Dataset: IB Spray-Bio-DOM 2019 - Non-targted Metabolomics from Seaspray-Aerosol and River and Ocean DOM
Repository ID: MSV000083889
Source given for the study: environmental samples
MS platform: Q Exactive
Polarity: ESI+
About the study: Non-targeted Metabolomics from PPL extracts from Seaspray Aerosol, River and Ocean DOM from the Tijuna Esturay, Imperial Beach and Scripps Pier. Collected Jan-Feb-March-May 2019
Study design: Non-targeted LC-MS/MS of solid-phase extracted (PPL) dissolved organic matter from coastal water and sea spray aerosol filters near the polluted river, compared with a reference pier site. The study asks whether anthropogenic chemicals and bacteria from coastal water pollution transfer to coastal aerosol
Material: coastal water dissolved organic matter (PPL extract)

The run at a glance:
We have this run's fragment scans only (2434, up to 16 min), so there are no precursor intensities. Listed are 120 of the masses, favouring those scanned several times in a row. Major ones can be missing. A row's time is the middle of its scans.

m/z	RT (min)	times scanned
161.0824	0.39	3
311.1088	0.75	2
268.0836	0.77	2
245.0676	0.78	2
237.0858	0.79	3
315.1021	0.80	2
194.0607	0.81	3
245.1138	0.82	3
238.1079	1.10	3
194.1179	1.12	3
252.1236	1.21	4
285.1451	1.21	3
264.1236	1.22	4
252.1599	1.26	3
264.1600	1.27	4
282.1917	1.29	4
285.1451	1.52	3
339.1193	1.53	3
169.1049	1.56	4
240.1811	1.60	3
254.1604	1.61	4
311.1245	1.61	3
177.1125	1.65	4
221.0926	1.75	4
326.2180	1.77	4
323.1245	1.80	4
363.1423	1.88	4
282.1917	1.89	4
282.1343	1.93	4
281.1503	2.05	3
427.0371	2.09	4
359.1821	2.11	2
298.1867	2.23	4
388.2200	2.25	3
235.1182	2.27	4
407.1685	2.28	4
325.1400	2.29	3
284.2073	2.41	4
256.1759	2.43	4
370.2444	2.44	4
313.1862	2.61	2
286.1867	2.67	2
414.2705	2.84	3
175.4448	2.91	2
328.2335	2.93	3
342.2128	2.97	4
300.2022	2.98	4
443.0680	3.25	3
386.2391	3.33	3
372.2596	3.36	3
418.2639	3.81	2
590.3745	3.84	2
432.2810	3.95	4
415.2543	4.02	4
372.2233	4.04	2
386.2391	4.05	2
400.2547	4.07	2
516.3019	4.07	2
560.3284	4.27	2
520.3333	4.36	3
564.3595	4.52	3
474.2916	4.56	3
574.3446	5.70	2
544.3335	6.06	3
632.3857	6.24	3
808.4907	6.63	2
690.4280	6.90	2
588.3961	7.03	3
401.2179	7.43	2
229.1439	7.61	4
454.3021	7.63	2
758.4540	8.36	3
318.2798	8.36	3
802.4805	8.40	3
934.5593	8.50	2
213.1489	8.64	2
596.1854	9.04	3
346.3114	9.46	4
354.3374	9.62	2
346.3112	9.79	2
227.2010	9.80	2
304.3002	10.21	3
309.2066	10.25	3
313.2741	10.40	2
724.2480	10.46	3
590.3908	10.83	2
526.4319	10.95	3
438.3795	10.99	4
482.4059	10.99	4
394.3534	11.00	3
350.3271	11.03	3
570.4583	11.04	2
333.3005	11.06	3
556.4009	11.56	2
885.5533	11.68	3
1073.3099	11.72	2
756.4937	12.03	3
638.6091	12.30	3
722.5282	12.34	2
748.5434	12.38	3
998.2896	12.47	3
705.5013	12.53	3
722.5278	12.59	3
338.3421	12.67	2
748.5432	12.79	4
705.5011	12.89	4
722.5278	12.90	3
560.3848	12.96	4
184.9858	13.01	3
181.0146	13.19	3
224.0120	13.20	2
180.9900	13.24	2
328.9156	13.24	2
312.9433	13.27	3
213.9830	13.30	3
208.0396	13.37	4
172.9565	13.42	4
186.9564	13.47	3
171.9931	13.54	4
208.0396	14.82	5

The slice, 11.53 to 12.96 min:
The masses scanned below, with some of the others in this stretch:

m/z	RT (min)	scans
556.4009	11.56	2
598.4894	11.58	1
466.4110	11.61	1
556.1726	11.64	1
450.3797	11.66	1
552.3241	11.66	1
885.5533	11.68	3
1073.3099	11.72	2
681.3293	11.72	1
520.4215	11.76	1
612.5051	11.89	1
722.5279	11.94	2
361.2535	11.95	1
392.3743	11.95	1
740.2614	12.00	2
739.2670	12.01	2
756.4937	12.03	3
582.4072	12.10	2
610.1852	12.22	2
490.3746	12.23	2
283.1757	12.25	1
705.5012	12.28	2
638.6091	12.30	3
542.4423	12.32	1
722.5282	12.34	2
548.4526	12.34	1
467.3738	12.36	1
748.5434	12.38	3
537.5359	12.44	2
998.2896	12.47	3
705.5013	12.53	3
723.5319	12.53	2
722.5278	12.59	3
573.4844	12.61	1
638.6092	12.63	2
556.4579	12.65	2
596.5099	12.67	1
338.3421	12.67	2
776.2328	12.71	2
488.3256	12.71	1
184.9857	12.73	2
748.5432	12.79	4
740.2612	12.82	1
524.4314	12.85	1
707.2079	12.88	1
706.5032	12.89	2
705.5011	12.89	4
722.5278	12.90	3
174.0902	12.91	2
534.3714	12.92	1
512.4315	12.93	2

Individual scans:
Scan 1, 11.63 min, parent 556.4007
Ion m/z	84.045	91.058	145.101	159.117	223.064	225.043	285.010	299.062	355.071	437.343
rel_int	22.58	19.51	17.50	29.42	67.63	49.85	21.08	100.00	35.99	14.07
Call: Composition C34H54NO5+; not identified further. (p = 1.00).
Fragment ions: m/z 437.343 C30H45O2+; m/z 225.043 C13H7NO3+•; m/z 223.064 C14H9NO2+•; m/z 159.117 C12H15+; m/z 145.101 C11H13+; m/z 84.045 C4H6NO+

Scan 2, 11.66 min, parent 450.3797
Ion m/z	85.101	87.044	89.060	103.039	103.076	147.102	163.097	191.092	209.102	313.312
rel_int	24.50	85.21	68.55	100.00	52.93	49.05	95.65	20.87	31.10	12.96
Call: Likely formula C24H48O6 ([M+NH4]+, ion C24H52NO6+). (p = 0.99).
Fragment ions: m/z 313.312 C20H41O2+; m/z 209.102 C8H17O6+; m/z 191.092 C8H15O5+; m/z 163.097 C7H15O4+; m/z 147.102 C7H15O3+; m/z 103.076 C5H11O2+; m/z 103.039 C4H7O3+; m/z 87.044 C4H7O2+; m/z 85.101 C6H13+
Ranked candidates for C24H48O6 [M+NH4]+: 2-[2-[2-(2-hexadecoxyethoxy)ethoxy]ethoxy]acetic acid, CCCCCCCCCCCCCCCCOCCOCCOCCOCC(=O)O (0.28); CCCCCCCCCCCCCCCCOC(=O)COCCOCCOCCO (in silico) (0.04); not listed (0.68)

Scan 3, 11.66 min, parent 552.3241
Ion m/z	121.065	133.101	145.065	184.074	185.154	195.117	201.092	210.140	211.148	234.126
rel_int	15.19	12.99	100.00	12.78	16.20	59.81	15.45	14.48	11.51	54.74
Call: Low-mass fragments fit 121.065 C8H9O+. Formula candidates: C33H47NO4P+, score 0.17. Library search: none.

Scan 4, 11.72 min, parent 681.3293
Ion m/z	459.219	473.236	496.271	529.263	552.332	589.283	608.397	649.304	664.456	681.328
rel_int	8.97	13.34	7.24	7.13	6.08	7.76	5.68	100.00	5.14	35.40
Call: Likely formula C39H44N4O7 ([M+H]+, ion C39H45N4O7+). (p = 0.95). Class: Tetrapyrroles and derivatives.
Fragment ions: m/z 681.328 C39H45N4O7+ (precursor); m/z 649.304 C38H41N4O6+ (CH4O lost); m/z 589.283 C36H37N4O4+ (C3H8O3 lost); m/z 496.271 C29H38NO6+; m/z 473.236 C33H31NO2+•; m/z 459.219 C30H27N4O+

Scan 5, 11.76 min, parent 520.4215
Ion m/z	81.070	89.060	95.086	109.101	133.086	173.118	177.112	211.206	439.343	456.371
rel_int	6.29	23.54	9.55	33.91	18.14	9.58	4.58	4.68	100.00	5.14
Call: Likely formula C28H54O7 ([M+NH4]+, ion C28H58NO7+). (p = 0.96). Class: Glycerolipids.
Fragment ions: m/z 439.343 C26H47O5+; m/z 211.206 C14H27O+; m/z 173.118 C9H17O3+; m/z 109.101 C8H13+; m/z 95.086 C7H11+; m/z 81.070 C6H9+

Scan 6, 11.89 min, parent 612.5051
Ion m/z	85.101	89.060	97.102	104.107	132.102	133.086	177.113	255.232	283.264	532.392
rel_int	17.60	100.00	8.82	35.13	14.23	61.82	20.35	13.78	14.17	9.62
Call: Composition C32H70NO9+; not identified further. (p = 0.99).
Fragment ions: m/z 283.264 C18H35O2+; m/z 255.232 C16H31O2+; m/z 97.102 C7H13+; m/z 85.101 C6H13+

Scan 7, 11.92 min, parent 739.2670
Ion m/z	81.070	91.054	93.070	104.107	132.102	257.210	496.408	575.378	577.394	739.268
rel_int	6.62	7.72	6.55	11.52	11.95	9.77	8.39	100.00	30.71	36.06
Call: Low-mass fragments fit 132.102 C6H14NO2+, 104.107 C5H14NO+, 93.070 C7H9+, 91.054 C7H7+, 81.070 C6H9+. Formula: undetermined. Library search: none.

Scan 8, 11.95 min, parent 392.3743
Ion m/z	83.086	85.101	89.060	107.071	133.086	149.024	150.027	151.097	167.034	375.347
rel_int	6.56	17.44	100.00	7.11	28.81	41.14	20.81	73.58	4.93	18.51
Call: Likely formula C22H46O4 ([M+NH4]+, ion C22H50NO4+). (p = 0.91).
Fragment ions: m/z 375.347 C22H47O4+ (NH3 lost); m/z 151.097 C6H15O4+; m/z 107.071 C4H11O3+; m/z 85.101 C6H13+; m/z 83.086 C6H11+
Ranked candidates for C22H46O4 [M+NH4]+: 2-[2-(2-hexadecoxyethoxy)ethoxy]ethanol, CCCCCCCCCCCCCCCCOCCOCCOCCO (0.52); 2-[2-[2-(2-hexyldecoxy)ethoxy]ethoxy]ethanol, CCCCCCCCC(CCCCCC)COCCOCCOCCO (0.04); CC(C)CCCCCCCCCCCCCOCCOCCOCCO (in silico) (0.03); not listed (0.41)

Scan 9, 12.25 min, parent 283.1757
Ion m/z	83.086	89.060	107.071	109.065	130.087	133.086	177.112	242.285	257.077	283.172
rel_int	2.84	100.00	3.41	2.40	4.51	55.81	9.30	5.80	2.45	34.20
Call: [M+H]+ of C12H26O7; probably Hexaethylene glycol, OCCOCCOCCOCCOCCOCCO or a near isomer. (p = 0.76). Class: Organooxygen compounds.
Fragment ions: m/z 177.112 C8H17O4+; m/z 89.060 C4H9O2+
Ranked candidates for C12H26O7 [M+H]+: Hexaethylene glycol, OCCOCCOCCOCCOCCOCCO (0.45); not listed (0.55)

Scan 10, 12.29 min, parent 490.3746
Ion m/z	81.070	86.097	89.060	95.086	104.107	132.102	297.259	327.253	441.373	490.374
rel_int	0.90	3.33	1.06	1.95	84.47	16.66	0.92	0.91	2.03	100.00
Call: Composition C26H52NO7+; not identified further. (p = 0.99).
Fragment ions: m/z 490.374 C26H52NO7+ (precursor); m/z 132.102 C6H14NO2+; m/z 104.107 C5H14NO+

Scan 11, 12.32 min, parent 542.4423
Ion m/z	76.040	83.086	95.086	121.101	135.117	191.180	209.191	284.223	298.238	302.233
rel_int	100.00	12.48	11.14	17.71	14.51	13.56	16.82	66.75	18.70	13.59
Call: Composition C31H60NO6+; not identified further. (p = 0.98). Class: Carboxylic acids and derivatives.
Fragment ions: m/z 302.233 C16H32NO4+; m/z 298.238 C17H32NO3+; m/z 284.223 C16H30NO3+; m/z 209.191 C14H25O+; m/z 191.180 C14H23+; m/z 135.117 C10H15+; m/z 121.101 C9H13+; m/z 95.086 C7H11+; m/z 83.086 C6H11+; m/z 76.040 C2H6NO2+

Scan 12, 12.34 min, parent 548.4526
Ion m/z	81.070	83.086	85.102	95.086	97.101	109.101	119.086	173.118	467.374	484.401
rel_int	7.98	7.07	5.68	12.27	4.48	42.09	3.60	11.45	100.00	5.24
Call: Likely formula C30H58O7 ([M+NH4]+, ion C30H62NO7+). (p = 0.96).
Fragment ions: m/z 484.401 C28H54NO5+; m/z 467.374 C28H51O5+; m/z 173.118 C9H17O3+; m/z 109.101 C8H13+; m/z 97.101 C7H13+; m/z 95.086 C7H11+; m/z 85.102 C6H13+; m/z 83.086 C6H11+; m/z 81.070 C6H9+

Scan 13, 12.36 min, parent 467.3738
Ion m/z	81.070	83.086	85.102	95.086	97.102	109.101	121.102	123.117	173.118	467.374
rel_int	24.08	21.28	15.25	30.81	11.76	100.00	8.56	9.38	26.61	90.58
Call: Ion formula probably C28H51O5+.
Fragment ions: m/z 467.374 C28H51O5+ (precursor); m/z 173.118 C9H17O3+; m/z 123.117 C9H15+; m/z 121.102 C9H13+; m/z 109.101 C8H13+; m/z 97.102 C7H13+; m/z 95.086 C7H11+; m/z 85.102 C6H13+; m/z 83.086 C6H11+; m/z 81.070 C6H9+

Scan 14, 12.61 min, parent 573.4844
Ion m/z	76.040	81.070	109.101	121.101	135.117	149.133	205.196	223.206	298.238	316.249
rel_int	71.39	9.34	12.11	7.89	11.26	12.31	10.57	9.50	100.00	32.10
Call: Composition C32H65N2O6+; not identified further. (p = 0.99). Class: Carboxylic acids and derivatives.
Fragment ions: m/z 316.249 C17H34NO4+; m/z 298.238 C17H32NO3+; m/z 223.206 C15H27O+; m/z 205.196 C15H25+; m/z 149.133 C11H17+; m/z 135.117 C10H15+; m/z 121.101 C9H13+; m/z 109.101 C8H13+; m/z 81.070 C6H9+; m/z 76.040 C2H6NO2+

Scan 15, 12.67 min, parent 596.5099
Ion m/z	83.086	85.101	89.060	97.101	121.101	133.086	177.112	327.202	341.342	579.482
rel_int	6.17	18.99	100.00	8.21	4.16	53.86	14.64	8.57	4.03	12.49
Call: Likely formula C32H66O8 ([M+NH4]+, ion C32H70NO8+). (p = 0.95). Class: Organooxygen compounds.
Fragment ions: m/z 327.202 C14H31O8+; m/z 121.101 C9H13+; m/z 97.101 C7H13+; m/z 85.101 C6H13+; m/z 83.086 C6H11+
Ranked candidates for C32H66O8 [M+NH4]+: CCCCCCCCCCCCCCCCCCOCCOCCOCCOCCOCCOCCOCCO (0.51); not listed (0.49)

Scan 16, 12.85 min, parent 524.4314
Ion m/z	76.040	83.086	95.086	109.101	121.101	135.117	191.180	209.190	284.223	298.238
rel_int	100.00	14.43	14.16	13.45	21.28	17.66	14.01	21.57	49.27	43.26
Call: [M+H]+ of C31H57NO5; a weak lead is CCCCC=CCCCCCCCC(=O)OC(CCCCCCC)CCCCCCC(=O)NCC(=O)O or something close to it. (p = 0.51). Class: Carboxylic acids and derivatives.
Fragment ions: m/z 298.238 C17H32NO3+; m/z 284.223 C16H30NO3+; m/z 209.190 C14H25O+; m/z 191.180 C14H23+; m/z 135.117 C10H15+; m/z 121.101 C9H13+; m/z 109.101 C8H13+; m/z 95.086 C7H11+; m/z 83.086 C6H11+; m/z 76.040 C2H6NO2+
Ranked candidates for C31H57NO5 [M+H]+: CCCCC=CCCCCCCCC(=O)OC(CCCCCCC)CCCCCCC(=O)NCC(=O)O (0.13); CCCCCC=CCCCCCCCC(=O)OC(CCCCCC)CCCCCCC(=O)NCC(=O)O (0.05); not listed (0.82)

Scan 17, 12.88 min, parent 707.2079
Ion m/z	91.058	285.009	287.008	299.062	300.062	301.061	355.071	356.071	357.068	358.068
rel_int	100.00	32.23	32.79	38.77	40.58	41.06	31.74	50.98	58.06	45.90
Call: Formula: undetermined. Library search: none.

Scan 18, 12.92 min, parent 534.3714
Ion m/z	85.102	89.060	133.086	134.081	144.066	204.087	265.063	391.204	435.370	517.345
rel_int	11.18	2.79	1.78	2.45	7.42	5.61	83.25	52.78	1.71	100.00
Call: Ion formula probably C31H53NO4P+. (p = 0.68). Class: Organic phosphoric acids and derivatives.
Fragment ions: m/z 517.345 C31H50O4P+ (NH3 lost); m/z 391.204 C22H32O4P+; m/z 265.063 C13H14O4P+; m/z 85.102 C6H13+

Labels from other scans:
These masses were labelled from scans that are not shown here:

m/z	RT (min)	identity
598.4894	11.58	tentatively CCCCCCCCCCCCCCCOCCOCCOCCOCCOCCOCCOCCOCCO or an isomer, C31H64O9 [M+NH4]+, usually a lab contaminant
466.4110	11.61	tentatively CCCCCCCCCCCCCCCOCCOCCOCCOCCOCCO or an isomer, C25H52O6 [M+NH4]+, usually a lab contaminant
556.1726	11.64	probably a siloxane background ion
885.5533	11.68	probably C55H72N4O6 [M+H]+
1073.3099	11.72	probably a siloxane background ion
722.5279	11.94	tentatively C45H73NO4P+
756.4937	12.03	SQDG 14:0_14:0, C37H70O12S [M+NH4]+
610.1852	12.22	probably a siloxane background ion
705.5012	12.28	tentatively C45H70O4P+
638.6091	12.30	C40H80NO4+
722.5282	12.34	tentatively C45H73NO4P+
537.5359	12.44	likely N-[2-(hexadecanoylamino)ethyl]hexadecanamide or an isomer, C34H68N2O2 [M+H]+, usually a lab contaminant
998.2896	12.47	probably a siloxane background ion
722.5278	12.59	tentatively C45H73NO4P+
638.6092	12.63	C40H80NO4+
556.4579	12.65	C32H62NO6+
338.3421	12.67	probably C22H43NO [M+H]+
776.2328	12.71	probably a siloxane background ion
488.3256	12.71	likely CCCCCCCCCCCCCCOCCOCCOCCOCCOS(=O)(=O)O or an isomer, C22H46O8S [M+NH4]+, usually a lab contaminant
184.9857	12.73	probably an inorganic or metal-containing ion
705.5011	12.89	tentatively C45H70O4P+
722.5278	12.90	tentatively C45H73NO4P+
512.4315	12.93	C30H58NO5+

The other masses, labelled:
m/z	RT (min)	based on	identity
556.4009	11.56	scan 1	C34H54NO5+
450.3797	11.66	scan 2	probably C24H48O6 [M+NH4]+
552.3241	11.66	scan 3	not assigned
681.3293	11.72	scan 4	probably C39H44N4O7 [M+H]+
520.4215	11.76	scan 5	probably C28H54O7 [M+NH4]+
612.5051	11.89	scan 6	C32H70NO9+
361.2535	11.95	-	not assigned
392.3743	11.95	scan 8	probably C22H46O4 [M+NH4]+
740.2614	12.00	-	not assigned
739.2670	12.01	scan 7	not assigned
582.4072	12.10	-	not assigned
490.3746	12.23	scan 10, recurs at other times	C26H52NO7+ (perhaps background, or a peak's tail)
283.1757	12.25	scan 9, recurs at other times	likely Hexaethylene glycol or an isomer, C12H26O7 [M+H]+, usually a lab contaminant (perhaps background, or a peak's tail)
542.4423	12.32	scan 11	C31H60NO6+
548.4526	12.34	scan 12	probably C30H58O7 [M+NH4]+
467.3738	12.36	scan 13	tentatively C28H51O5+
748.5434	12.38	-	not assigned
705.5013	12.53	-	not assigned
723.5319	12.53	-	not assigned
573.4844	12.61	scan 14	C32H65N2O6+
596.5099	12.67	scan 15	probably C32H66O8 [M+NH4]+, in a PEG-type series, so probably a contaminant
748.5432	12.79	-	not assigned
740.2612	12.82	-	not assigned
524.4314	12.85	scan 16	tentatively CCCCC=CCCCCCCCC(=O)OC(CCCCCCC)CCCCCCC(=O)NCC(=O)O or an isomer, C31H57NO5 [M+H]+
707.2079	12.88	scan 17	not assigned
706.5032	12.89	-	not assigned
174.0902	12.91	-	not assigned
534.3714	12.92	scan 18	tentatively C31H53NO4P+